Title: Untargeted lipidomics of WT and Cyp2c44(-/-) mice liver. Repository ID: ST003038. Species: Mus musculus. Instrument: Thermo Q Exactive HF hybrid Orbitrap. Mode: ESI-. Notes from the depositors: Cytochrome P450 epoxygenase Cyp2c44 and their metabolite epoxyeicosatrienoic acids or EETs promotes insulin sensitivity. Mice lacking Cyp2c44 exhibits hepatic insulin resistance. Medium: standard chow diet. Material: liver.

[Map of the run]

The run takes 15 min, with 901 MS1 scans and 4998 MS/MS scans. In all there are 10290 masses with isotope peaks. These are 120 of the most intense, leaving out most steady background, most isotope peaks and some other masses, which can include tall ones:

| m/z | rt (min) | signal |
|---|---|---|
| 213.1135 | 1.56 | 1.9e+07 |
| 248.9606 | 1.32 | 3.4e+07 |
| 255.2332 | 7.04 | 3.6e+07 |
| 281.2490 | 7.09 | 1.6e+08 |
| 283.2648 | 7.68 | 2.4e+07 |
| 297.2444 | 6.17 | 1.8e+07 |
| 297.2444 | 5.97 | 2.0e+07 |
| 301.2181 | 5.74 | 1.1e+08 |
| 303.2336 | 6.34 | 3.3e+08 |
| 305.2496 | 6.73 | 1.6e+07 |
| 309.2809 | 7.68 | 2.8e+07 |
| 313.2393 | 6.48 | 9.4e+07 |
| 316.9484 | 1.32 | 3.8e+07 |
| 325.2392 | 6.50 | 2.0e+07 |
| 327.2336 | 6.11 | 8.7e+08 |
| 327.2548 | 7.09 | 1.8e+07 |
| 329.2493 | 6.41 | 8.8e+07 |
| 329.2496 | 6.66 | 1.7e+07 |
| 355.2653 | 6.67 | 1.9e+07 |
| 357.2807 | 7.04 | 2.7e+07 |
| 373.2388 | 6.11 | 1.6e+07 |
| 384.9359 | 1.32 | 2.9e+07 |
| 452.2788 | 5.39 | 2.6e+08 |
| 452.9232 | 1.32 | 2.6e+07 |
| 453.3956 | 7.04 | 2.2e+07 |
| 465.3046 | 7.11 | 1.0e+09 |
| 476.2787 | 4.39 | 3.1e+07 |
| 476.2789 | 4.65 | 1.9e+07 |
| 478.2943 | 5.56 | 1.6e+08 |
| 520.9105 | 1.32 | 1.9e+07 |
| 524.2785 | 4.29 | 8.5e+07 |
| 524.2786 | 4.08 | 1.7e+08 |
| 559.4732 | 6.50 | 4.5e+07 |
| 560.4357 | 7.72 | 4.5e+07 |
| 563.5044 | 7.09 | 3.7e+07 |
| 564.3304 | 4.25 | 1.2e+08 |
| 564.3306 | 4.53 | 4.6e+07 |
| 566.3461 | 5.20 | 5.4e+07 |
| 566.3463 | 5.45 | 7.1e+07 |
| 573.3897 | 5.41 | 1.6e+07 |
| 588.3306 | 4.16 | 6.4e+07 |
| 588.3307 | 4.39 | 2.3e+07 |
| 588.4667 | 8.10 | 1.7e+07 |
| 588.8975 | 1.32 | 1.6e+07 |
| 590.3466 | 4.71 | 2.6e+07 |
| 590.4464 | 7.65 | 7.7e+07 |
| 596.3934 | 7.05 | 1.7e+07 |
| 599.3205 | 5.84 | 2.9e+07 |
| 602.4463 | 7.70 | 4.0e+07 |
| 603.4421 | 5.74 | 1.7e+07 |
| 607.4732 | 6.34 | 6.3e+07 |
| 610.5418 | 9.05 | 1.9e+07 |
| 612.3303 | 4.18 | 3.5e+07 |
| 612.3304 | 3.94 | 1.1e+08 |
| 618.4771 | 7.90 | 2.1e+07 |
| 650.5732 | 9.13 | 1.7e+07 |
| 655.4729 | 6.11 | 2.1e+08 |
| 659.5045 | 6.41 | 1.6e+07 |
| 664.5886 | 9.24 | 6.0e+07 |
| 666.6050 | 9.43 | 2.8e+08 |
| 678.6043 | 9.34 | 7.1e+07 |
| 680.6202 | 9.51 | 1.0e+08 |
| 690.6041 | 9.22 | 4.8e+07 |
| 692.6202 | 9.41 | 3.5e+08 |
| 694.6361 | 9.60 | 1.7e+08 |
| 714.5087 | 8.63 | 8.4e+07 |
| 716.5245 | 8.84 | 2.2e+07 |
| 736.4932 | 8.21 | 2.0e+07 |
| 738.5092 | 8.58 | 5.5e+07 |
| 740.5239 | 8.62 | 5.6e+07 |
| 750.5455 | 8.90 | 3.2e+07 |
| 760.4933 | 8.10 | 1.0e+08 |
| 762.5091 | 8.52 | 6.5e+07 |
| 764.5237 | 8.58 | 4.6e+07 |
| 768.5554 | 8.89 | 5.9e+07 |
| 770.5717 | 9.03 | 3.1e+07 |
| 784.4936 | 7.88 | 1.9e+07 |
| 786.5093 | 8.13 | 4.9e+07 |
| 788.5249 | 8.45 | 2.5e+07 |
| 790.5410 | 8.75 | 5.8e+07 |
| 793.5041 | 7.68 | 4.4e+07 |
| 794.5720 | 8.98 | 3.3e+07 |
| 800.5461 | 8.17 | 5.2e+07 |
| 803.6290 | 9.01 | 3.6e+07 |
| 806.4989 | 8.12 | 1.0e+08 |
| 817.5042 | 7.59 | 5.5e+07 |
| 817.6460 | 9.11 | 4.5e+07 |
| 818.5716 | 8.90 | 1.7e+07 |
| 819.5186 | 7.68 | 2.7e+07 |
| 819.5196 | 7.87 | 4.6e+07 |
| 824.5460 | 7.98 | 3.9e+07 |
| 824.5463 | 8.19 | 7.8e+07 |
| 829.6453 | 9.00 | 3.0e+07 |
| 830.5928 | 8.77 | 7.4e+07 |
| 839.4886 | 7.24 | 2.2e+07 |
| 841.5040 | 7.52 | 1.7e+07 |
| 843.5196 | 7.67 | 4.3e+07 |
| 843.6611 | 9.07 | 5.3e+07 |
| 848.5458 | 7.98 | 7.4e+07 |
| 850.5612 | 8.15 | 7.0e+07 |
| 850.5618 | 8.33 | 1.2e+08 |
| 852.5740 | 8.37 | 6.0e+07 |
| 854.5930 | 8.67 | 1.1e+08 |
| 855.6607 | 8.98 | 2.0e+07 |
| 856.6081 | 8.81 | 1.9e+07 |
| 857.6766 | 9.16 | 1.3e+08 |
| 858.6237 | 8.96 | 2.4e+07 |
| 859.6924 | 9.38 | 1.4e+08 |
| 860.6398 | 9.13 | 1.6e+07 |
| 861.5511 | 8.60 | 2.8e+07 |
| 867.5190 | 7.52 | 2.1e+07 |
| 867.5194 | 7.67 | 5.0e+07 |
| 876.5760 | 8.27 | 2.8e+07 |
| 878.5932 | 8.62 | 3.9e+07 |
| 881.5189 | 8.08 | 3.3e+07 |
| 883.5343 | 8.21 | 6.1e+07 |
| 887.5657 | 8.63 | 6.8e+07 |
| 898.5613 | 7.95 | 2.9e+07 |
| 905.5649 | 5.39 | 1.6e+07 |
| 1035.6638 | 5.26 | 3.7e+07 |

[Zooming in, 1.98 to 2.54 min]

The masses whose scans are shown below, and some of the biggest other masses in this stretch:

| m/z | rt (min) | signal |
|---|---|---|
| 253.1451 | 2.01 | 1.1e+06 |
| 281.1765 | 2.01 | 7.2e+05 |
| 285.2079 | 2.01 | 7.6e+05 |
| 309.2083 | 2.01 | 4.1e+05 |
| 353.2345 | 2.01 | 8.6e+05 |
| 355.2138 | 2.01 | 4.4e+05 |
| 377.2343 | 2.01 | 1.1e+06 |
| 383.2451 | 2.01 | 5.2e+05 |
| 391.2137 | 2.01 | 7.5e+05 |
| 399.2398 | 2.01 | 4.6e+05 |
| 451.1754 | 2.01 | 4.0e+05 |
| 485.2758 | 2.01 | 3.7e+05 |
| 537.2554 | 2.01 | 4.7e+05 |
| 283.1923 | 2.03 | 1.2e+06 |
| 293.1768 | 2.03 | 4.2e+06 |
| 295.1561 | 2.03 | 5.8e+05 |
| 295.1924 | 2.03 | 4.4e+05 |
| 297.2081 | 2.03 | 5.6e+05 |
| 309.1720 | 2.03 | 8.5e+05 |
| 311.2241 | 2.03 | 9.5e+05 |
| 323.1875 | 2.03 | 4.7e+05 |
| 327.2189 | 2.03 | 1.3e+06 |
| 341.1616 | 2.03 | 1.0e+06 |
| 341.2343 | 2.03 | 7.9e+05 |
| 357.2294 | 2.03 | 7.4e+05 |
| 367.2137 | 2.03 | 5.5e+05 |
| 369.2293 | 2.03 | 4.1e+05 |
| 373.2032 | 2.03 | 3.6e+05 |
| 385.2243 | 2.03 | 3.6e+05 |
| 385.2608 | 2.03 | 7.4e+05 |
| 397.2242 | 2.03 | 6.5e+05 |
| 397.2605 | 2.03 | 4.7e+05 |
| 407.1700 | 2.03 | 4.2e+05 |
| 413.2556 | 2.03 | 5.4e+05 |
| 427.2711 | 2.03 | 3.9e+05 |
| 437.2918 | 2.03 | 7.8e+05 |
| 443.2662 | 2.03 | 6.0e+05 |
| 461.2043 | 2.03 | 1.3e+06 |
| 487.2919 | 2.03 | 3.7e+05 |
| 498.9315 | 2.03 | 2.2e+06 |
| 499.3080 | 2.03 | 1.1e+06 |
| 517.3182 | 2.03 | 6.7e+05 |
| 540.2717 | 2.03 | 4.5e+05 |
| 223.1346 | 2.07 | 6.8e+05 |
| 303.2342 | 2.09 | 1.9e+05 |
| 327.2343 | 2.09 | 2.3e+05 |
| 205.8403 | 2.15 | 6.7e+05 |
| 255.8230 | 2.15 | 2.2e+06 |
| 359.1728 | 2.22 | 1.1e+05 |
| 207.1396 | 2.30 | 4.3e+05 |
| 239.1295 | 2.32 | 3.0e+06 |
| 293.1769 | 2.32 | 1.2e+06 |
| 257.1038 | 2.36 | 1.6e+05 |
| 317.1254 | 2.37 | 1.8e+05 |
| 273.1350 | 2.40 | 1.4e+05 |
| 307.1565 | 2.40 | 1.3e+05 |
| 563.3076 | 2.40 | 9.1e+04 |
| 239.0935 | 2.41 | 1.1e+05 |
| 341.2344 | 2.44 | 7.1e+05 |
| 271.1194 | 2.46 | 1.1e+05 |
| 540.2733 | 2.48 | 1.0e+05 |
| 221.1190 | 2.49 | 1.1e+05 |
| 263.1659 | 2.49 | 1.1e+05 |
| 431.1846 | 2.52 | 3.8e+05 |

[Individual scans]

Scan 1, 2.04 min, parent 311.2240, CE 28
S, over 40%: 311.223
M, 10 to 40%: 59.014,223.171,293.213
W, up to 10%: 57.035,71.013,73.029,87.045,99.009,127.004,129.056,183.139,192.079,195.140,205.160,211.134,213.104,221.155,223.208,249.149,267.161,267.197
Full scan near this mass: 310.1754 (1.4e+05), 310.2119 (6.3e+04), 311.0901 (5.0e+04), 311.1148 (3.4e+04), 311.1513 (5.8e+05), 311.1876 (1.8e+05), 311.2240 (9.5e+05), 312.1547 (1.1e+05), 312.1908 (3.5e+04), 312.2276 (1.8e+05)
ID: Ion formula C18H31O4-; adduct and structure open. Confidence 0.99.
Peak formulas, by exact mass:
- 57.035 C3H5O-
- 59.014 C2H3O2-
- 73.029 C3H5O2-
- 87.045 C4H7O2-
- 99.009 C4H3O3-
- 127.004 C5H3O4-
- 129.056 C6H9O3-
- 183.139 C11H19O2-
- 195.140 C12H19O2-
- 205.160 C14H21O-
- 211.134 C12H19O3-
- 221.155 C14H21O2- loss of C4H10O2
- 223.171 C14H23O2- loss of C4H8O2
- 223.208 C15H27O- loss of C3H4O3
- 249.149 C15H21O3-
- 267.161 C15H23O4- loss of C3H8
- 267.197 C16H27O3- loss of C2H4O
- 293.213 C18H29O3- loss of H2O
- 311.223 C18H31O4- precursor

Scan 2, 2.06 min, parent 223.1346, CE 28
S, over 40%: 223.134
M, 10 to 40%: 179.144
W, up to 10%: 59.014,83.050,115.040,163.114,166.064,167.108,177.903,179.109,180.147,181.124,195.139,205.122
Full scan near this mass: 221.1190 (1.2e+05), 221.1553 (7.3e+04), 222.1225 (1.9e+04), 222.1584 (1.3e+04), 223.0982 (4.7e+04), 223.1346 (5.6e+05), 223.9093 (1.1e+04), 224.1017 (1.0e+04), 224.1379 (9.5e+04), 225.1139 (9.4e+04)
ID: Ion formula C13H19O3-; adduct and structure open. Confidence 1.00.
Peak formulas, by exact mass:
- 59.014 C2H3O2-
- 83.050 C5H7O-
- 115.040 C5H7O3-
- 163.114 C11H15O- loss of C2H4O2
- 166.064 C9H10O3-•
- 167.108 C10H15O2- loss of C3H4O
- 179.109 C11H15O2- loss of C2H4O
- 179.144 C12H19O- loss of CO2
- 181.124 C11H17O2- loss of C2H2O
- 195.139 C12H19O2- loss of CO
- 223.134 C13H19O3- precursor

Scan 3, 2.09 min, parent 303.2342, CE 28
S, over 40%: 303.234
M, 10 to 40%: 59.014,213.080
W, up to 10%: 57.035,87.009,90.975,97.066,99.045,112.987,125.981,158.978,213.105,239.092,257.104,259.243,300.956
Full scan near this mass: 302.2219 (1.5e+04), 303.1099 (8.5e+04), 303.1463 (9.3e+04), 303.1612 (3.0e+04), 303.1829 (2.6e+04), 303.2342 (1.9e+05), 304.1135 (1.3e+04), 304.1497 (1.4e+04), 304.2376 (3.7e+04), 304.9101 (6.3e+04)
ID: By mass alone: 99.045 C5H7O2-, 97.066 C6H9O-, 87.009 C3H3O3-, 59.014 C2H3O2-, 57.035 C3H5O-. No confident formula. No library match. The spectrum may be mixed.

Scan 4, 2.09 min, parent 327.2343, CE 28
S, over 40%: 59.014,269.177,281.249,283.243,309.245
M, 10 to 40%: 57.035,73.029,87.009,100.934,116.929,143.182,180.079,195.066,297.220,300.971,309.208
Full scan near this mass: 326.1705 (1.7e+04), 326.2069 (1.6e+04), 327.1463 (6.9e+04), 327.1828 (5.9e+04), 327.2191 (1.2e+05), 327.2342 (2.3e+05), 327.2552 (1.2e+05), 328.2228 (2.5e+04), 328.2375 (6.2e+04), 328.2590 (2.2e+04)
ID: Tentative composition C22H31O2-. The spectrum may be mixed.

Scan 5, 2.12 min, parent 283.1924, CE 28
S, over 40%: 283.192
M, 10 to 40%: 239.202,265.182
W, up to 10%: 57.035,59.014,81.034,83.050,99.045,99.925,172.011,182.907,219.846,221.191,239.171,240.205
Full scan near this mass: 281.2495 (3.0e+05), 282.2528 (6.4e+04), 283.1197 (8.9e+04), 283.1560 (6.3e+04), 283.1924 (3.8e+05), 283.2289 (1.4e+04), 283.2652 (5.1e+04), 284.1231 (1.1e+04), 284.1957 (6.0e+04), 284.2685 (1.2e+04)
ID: Ion formula C16H27O4-; adduct and structure open. Confidence 1.00.
Peak formulas, by exact mass:
- 57.035 C3H5O-
- 59.014 C2H3O2-
- 81.034 C5H5O-
- 83.050 C5H7O-
- 99.045 C5H7O2-
- 221.191 C15H25O- loss of CH2O3
- 239.202 C15H27O2- loss of CO2
- 265.182 C16H25O3- loss of H2O
- 283.192 C16H27O4- precursor

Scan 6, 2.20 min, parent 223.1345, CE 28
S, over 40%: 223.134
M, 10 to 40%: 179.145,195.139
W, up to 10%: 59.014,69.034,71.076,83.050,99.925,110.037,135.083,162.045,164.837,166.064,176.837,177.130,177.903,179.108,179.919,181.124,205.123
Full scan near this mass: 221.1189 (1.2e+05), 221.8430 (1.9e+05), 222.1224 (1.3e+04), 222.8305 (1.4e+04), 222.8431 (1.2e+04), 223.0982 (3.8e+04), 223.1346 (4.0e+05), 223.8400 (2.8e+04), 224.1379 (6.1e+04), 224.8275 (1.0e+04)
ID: Ion formula C13H19O3-; adduct and structure open. Confidence 1.00.
Peak formulas, by exact mass:
- 59.014 C2H3O2-
- 69.034 C4H5O-
- 83.050 C5H7O-
- 135.083 C9H11O- loss of C4H8O2
- 166.064 C9H10O3-•
- 179.108 C11H15O2- loss of C2H4O
- 179.145 C12H19O- loss of CO2
- 181.124 C11H17O2- loss of C2H2O
- 195.139 C12H19O2- loss of CO
- 205.123 C13H17O2- loss of H2O
- 223.134 C13H19O3- precursor

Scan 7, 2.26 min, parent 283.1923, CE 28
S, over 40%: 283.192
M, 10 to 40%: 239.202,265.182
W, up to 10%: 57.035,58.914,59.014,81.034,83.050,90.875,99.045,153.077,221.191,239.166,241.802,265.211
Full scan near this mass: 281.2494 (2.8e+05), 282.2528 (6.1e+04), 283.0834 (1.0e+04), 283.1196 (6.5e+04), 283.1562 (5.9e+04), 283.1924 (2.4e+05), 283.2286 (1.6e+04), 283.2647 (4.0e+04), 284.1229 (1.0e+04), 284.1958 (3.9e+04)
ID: Ion formula C16H27O4-; adduct and structure open. Confidence 1.00.
Peak formulas, by exact mass:
- 57.035 C3H5O-
- 59.014 C2H3O2-
- 81.034 C5H5O-
- 83.050 C5H7O-
- 99.045 C5H7O2-
- 221.191 C15H25O- loss of CH2O3
- 239.166 C14H23O3- loss of C2H4O
- 239.202 C15H27O2- loss of CO2
- 265.182 C16H25O3- loss of H2O
- 283.192 C16H27O4- precursor

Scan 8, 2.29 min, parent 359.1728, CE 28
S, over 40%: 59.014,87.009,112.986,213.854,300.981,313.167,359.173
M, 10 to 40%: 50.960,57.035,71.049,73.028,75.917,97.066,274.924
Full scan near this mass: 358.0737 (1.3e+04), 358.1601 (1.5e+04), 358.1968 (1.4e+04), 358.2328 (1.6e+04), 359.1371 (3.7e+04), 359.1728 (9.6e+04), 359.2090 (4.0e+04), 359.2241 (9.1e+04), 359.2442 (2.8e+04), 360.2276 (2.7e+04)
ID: Neutral losses: CH2O2 to 313.167. By mass alone: 97.066 C6H9O-, 87.009 C3H3O3-, 59.014 C2H3O2-, 57.035 C3H5O-. No confident formula. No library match. The spectrum may be mixed.

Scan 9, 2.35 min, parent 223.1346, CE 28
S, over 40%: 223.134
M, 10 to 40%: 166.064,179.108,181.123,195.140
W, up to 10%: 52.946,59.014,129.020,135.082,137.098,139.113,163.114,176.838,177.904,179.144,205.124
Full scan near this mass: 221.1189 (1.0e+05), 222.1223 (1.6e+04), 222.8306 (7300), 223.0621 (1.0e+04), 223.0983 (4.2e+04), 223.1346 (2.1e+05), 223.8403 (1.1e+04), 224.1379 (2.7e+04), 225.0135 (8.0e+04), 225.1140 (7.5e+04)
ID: Ion formula C13H19O3-; adduct and structure open. Confidence 1.00.
Peak formulas, by exact mass:
- 59.014 C2H3O2-
- 135.082 C9H11O- loss of C4H8O2
- 137.098 C9H13O- loss of C4H6O2
- 139.113 C9H15O- loss of C4H4O2
- 166.064 C9H10O3-•
- 179.108 C11H15O2- loss of C2H4O
- 179.144 C12H19O- loss of CO2
- 181.123 C11H17O2- loss of C2H2O
- 195.140 C12H19O2- loss of CO
- 205.124 C13H17O2- loss of H2O
- 223.134 C13H19O3- precursor

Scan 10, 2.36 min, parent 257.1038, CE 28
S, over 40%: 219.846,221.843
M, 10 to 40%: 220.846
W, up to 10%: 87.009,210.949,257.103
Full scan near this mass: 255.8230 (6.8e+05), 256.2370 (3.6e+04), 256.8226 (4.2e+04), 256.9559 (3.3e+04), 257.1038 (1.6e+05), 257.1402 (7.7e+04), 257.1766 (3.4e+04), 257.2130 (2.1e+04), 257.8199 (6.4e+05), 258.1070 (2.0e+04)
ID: Tentative composition C12H17O6-. Another ion of the same compound would help confirm this. Much of the strong signal is not assigned to this ion. The spectrum may be mixed.

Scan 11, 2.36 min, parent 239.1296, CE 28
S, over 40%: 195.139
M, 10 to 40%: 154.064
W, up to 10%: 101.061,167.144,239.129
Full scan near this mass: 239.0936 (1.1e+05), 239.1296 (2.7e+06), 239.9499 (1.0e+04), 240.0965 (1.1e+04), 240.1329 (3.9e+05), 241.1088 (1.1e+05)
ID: Ion formula C13H19O4-; adduct and structure open. Confidence 0.99.
Peak formulas, by exact mass:
- 101.061 C5H9O2-
- 154.064 C8H10O3-•
- 167.144 C11H19O- loss of C2O3
- 195.139 C12H19O2- loss of CO2
- 239.129 C13H19O4- precursor

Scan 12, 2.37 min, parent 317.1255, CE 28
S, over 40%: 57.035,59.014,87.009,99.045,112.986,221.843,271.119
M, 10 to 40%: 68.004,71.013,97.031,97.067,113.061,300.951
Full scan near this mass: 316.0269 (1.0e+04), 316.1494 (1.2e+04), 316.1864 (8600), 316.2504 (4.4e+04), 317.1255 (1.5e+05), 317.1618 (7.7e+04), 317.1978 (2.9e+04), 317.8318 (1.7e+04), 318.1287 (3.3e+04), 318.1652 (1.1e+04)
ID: Ion formula C14H21O8-; adduct and structure open. Confidence 0.94.
Peak formulas, by exact mass:
- 57.035 C3H5O-
- 59.014 C2H3O2-
- 71.013 C3H3O2-
- 87.009 C3H3O3-
- 97.031 C5H5O2-
- 97.067 C6H9O-
- 99.045 C5H7O2-
- 113.061 C6H9O2-
- 271.119 C13H19O6- loss of CH2O2

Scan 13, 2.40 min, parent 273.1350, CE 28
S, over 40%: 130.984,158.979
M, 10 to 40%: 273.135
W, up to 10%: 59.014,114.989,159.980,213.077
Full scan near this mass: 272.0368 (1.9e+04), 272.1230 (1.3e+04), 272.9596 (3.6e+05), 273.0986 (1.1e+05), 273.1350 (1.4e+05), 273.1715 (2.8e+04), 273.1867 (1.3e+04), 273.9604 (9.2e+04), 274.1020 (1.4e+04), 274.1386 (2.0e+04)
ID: Tentative composition C13H21O6-. The call may need more than this one scan. Much of the strong signal is not assigned to this ion. The spectrum may be mixed.

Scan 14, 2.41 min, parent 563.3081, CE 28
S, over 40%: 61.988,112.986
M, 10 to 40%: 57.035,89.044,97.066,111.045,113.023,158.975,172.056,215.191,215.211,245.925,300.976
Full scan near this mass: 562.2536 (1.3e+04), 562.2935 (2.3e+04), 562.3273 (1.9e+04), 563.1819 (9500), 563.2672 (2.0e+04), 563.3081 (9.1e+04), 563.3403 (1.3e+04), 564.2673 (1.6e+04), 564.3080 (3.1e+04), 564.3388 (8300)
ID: By mass alone: 111.045 C6H7O2-, 97.066 C6H9O-, 57.035 C3H5O-. No confident formula. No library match.

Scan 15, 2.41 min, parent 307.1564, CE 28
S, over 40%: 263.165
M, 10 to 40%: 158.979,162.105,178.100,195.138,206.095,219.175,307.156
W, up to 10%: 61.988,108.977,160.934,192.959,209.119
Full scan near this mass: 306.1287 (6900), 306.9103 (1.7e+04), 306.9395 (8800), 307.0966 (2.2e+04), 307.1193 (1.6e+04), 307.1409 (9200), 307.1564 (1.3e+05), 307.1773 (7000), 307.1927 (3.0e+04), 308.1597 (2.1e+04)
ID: Tentative composition C17H23O5-. Confidence 0.74. The spectrum may be mixed.
Peak formulas, by exact mass:
- 162.105 C11H14O-•
- 178.100 C11H14O2-•
- 206.095 C12H14O3-•
- 209.119 C12H17O3- loss of C5H6O2
- 219.175 C15H23O- loss of C2O4
- 263.165 C16H23O3- loss of CO2
- 307.156 C17H23O5- precursor

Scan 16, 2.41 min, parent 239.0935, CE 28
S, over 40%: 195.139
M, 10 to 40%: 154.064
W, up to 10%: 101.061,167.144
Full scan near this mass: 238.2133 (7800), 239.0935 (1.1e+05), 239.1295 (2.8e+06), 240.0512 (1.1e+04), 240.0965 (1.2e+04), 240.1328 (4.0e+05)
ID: Tentative composition C12H15O5-. The call may need more than this one scan. Much of the strong signal is not assigned to this ion. The spectrum may be mixed.

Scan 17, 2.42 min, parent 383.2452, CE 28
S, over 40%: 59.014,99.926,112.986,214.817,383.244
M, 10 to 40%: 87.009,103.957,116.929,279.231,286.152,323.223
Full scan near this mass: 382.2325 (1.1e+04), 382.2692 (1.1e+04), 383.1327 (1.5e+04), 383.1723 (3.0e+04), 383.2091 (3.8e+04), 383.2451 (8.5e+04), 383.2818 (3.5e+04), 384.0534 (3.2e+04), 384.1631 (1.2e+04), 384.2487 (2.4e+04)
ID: Tentative composition C21H35O6-. This scan alone may not settle the call. The spectrum may be mixed.

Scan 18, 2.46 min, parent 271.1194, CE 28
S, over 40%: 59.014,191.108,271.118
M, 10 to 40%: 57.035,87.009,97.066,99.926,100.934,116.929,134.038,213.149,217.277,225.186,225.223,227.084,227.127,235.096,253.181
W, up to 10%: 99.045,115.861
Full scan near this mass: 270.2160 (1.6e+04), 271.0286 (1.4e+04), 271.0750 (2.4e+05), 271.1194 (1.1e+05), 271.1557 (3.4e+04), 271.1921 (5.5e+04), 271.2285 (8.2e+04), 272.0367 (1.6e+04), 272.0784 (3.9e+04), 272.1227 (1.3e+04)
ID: Tentative composition C13H19O6-. Confidence 0.65. The spectrum may be mixed.
Peak formulas, by exact mass:
- 57.035 C3H5O-
- 59.014 C2H3O2-
- 87.009 C3H3O3-
- 97.066 C6H9O-
- 99.045 C5H7O2-
- 134.038 C8H6O2-•
- 191.108 C12H15O2- loss of CH4O4
- 271.118 C13H19O6- precursor

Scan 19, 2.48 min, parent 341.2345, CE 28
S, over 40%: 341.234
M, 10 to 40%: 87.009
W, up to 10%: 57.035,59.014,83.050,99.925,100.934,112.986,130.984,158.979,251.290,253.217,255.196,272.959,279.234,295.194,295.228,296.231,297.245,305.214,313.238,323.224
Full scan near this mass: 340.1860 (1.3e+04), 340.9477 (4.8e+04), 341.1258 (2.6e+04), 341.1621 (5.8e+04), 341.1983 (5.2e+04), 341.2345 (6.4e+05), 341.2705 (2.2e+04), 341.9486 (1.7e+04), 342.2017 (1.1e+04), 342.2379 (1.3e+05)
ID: Tentative composition C19H33O5-. Confidence 0.83.
Peak formulas, by exact mass:
- 57.035 C3H5O-
- 59.014 C2H3O2-
- 83.050 C5H7O-
- 87.009 C3H3O3-
- 253.217 C16H29O2- loss of C3H4O3
- 279.234 C18H31O2- loss of CH2O3
- 295.228 C18H31O3- loss of CH2O2
- 297.245 C18H33O3- loss of CO2
- 305.214 C19H29O3- loss of 2 H2O
- 313.238 C18H33O4- loss of CO
- 323.224 C19H31O4- loss of H2O
- 341.234 C19H33O5- precursor

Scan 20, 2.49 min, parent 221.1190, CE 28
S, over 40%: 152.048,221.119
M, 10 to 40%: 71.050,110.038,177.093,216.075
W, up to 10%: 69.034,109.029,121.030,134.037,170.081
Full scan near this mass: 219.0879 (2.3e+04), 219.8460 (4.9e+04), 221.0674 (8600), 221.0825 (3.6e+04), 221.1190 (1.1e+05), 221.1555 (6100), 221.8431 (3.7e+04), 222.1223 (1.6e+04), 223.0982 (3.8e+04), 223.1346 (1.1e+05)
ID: Likely formula C13H18O3 ([M-H]-, ion C13H17O3-). Confidence 0.86.
Peak formulas, by exact mass:
- 69.034 C4H5O-
- 71.050 C4H7O-
- 109.029 C6H5O2-
- 110.038 C6H6O2-•
- 121.030 C7H5O2-
- 152.048 C8H8O3-•
- 177.093 C11H13O2- loss of C2H4O
- 221.119 C13H17O3- precursor

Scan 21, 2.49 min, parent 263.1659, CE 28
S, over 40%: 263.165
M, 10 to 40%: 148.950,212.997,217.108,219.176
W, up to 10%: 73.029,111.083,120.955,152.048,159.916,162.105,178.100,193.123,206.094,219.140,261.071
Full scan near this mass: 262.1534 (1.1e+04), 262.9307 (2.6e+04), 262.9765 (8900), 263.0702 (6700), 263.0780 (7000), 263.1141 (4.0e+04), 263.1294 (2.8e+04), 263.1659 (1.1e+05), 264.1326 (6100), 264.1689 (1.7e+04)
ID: Tentative composition C16H23O3-. The spectrum may be mixed.

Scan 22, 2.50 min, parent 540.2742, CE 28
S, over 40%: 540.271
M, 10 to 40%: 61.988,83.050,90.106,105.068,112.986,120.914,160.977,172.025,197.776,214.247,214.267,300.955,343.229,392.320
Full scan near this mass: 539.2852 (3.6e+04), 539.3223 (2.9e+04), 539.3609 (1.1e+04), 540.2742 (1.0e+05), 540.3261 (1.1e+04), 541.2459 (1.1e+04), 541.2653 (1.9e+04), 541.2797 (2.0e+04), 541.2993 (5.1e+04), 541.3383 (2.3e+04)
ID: Ion formula C27H43NO8P-; adduct and structure open. This scan alone may not settle the call.

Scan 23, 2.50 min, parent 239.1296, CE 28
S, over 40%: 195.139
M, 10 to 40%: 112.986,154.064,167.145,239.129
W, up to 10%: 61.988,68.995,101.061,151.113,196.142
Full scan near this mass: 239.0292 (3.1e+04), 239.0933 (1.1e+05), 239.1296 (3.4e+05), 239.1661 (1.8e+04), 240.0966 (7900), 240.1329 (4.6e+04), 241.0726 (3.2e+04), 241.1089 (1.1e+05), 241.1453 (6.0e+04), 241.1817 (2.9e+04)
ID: Ion formula C13H19O4-; adduct and structure open. Confidence 0.99.
Peak formulas, by exact mass:
- 101.061 C5H9O2-
- 151.113 C10H15O- loss of C3H4O3
- 154.064 C8H10O3-•
- 167.145 C11H19O- loss of C2O3
- 195.139 C12H19O2- loss of CO2
- 239.129 C13H19O4- precursor

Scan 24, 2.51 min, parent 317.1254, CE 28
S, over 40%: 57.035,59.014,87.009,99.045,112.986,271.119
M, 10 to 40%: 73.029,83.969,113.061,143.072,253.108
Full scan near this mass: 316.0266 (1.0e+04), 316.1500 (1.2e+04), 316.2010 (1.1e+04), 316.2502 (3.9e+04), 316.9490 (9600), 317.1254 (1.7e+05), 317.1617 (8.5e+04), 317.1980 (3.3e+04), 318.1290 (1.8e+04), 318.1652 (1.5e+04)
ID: Ion formula C14H21O8-; adduct and structure open. Confidence 0.94.
Peak formulas, by exact mass:
- 57.035 C3H5O-
- 59.014 C2H3O2-
- 87.009 C3H3O3-
- 99.045 C5H7O2-
- 113.061 C6H9O2-
- 143.072 C7H11O3-
- 253.108 C13H17O5- loss of CH2O2 + H2O
- 271.119 C13H19O6- loss of CH2O2

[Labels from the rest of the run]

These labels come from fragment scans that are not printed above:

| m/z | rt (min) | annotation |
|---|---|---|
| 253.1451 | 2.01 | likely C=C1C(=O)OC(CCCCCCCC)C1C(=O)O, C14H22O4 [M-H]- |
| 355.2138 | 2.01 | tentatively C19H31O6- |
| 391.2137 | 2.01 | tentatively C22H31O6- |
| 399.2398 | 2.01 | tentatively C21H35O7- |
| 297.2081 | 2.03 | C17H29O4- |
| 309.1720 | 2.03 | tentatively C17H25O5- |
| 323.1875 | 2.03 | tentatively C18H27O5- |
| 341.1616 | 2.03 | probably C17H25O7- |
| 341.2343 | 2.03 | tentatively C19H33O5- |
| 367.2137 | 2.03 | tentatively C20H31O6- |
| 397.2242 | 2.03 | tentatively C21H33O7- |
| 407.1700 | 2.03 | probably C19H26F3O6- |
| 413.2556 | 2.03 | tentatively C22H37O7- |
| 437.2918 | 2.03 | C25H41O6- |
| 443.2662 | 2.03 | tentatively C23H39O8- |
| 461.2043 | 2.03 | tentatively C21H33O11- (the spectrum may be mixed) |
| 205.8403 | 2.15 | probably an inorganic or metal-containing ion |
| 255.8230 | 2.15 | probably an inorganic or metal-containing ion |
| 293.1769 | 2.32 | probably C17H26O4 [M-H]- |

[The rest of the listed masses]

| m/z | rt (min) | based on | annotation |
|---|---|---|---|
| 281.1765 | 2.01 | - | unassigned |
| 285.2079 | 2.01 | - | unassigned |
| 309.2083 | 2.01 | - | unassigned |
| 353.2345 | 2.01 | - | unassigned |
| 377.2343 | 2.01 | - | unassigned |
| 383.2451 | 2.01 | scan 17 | tentatively C21H35O6- (the spectrum may be mixed) |
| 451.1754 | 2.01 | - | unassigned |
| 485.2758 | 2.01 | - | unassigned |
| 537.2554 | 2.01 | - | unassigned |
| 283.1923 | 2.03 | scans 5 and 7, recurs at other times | C16H27O4- (perhaps background, or a peak's tail) |
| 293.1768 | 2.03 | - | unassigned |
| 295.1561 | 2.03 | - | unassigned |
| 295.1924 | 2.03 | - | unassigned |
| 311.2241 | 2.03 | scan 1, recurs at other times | C18H31O4- (perhaps background, or a peak's tail) |
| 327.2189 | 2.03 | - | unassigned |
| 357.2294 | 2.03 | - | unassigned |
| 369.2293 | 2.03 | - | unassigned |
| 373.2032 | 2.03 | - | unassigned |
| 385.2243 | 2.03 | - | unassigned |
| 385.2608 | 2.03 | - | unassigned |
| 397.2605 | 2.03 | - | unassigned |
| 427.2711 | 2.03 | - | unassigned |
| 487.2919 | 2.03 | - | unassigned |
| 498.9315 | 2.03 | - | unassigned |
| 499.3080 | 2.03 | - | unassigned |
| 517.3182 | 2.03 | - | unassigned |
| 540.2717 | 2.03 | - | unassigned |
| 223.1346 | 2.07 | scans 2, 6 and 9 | C13H19O3- |
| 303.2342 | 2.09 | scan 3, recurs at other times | unassigned (perhaps background, or a peak's tail) |
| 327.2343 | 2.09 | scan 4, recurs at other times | tentatively C22H31O2- (the spectrum may be mixed) (perhaps background, or a peak's tail) |
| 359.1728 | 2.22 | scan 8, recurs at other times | unassigned (perhaps background, or a peak's tail) |
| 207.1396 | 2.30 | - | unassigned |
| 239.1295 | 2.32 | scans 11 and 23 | C13H19O4- |
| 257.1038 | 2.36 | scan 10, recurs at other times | tentatively C12H17O6- (the spectrum may be mixed) (perhaps background, or a peak's tail) |
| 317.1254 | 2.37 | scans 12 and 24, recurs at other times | C14H21O8- (perhaps background, or a peak's tail) |
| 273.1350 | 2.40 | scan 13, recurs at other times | tentatively C13H21O6- (the spectrum may be mixed) (perhaps background, or a peak's tail) |
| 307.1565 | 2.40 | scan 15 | tentatively C17H23O5- (the spectrum may be mixed) |
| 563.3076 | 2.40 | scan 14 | unassigned |
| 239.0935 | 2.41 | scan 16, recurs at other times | tentatively C12H15O5- (the spectrum may be mixed) (perhaps background, or a peak's tail) |
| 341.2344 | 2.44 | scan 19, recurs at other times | tentatively C19H33O5- (perhaps background, or a peak's tail) |
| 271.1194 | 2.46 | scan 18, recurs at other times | tentatively C13H19O6- (the spectrum may be mixed) (perhaps background, or a peak's tail) |
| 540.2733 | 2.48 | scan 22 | probably C27H43NO8P- |
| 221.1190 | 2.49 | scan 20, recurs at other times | probably C13H18O3 [M-H]- (perhaps background, or a peak's tail) |
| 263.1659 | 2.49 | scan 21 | tentatively C16H23O3- (the spectrum may be mixed) |
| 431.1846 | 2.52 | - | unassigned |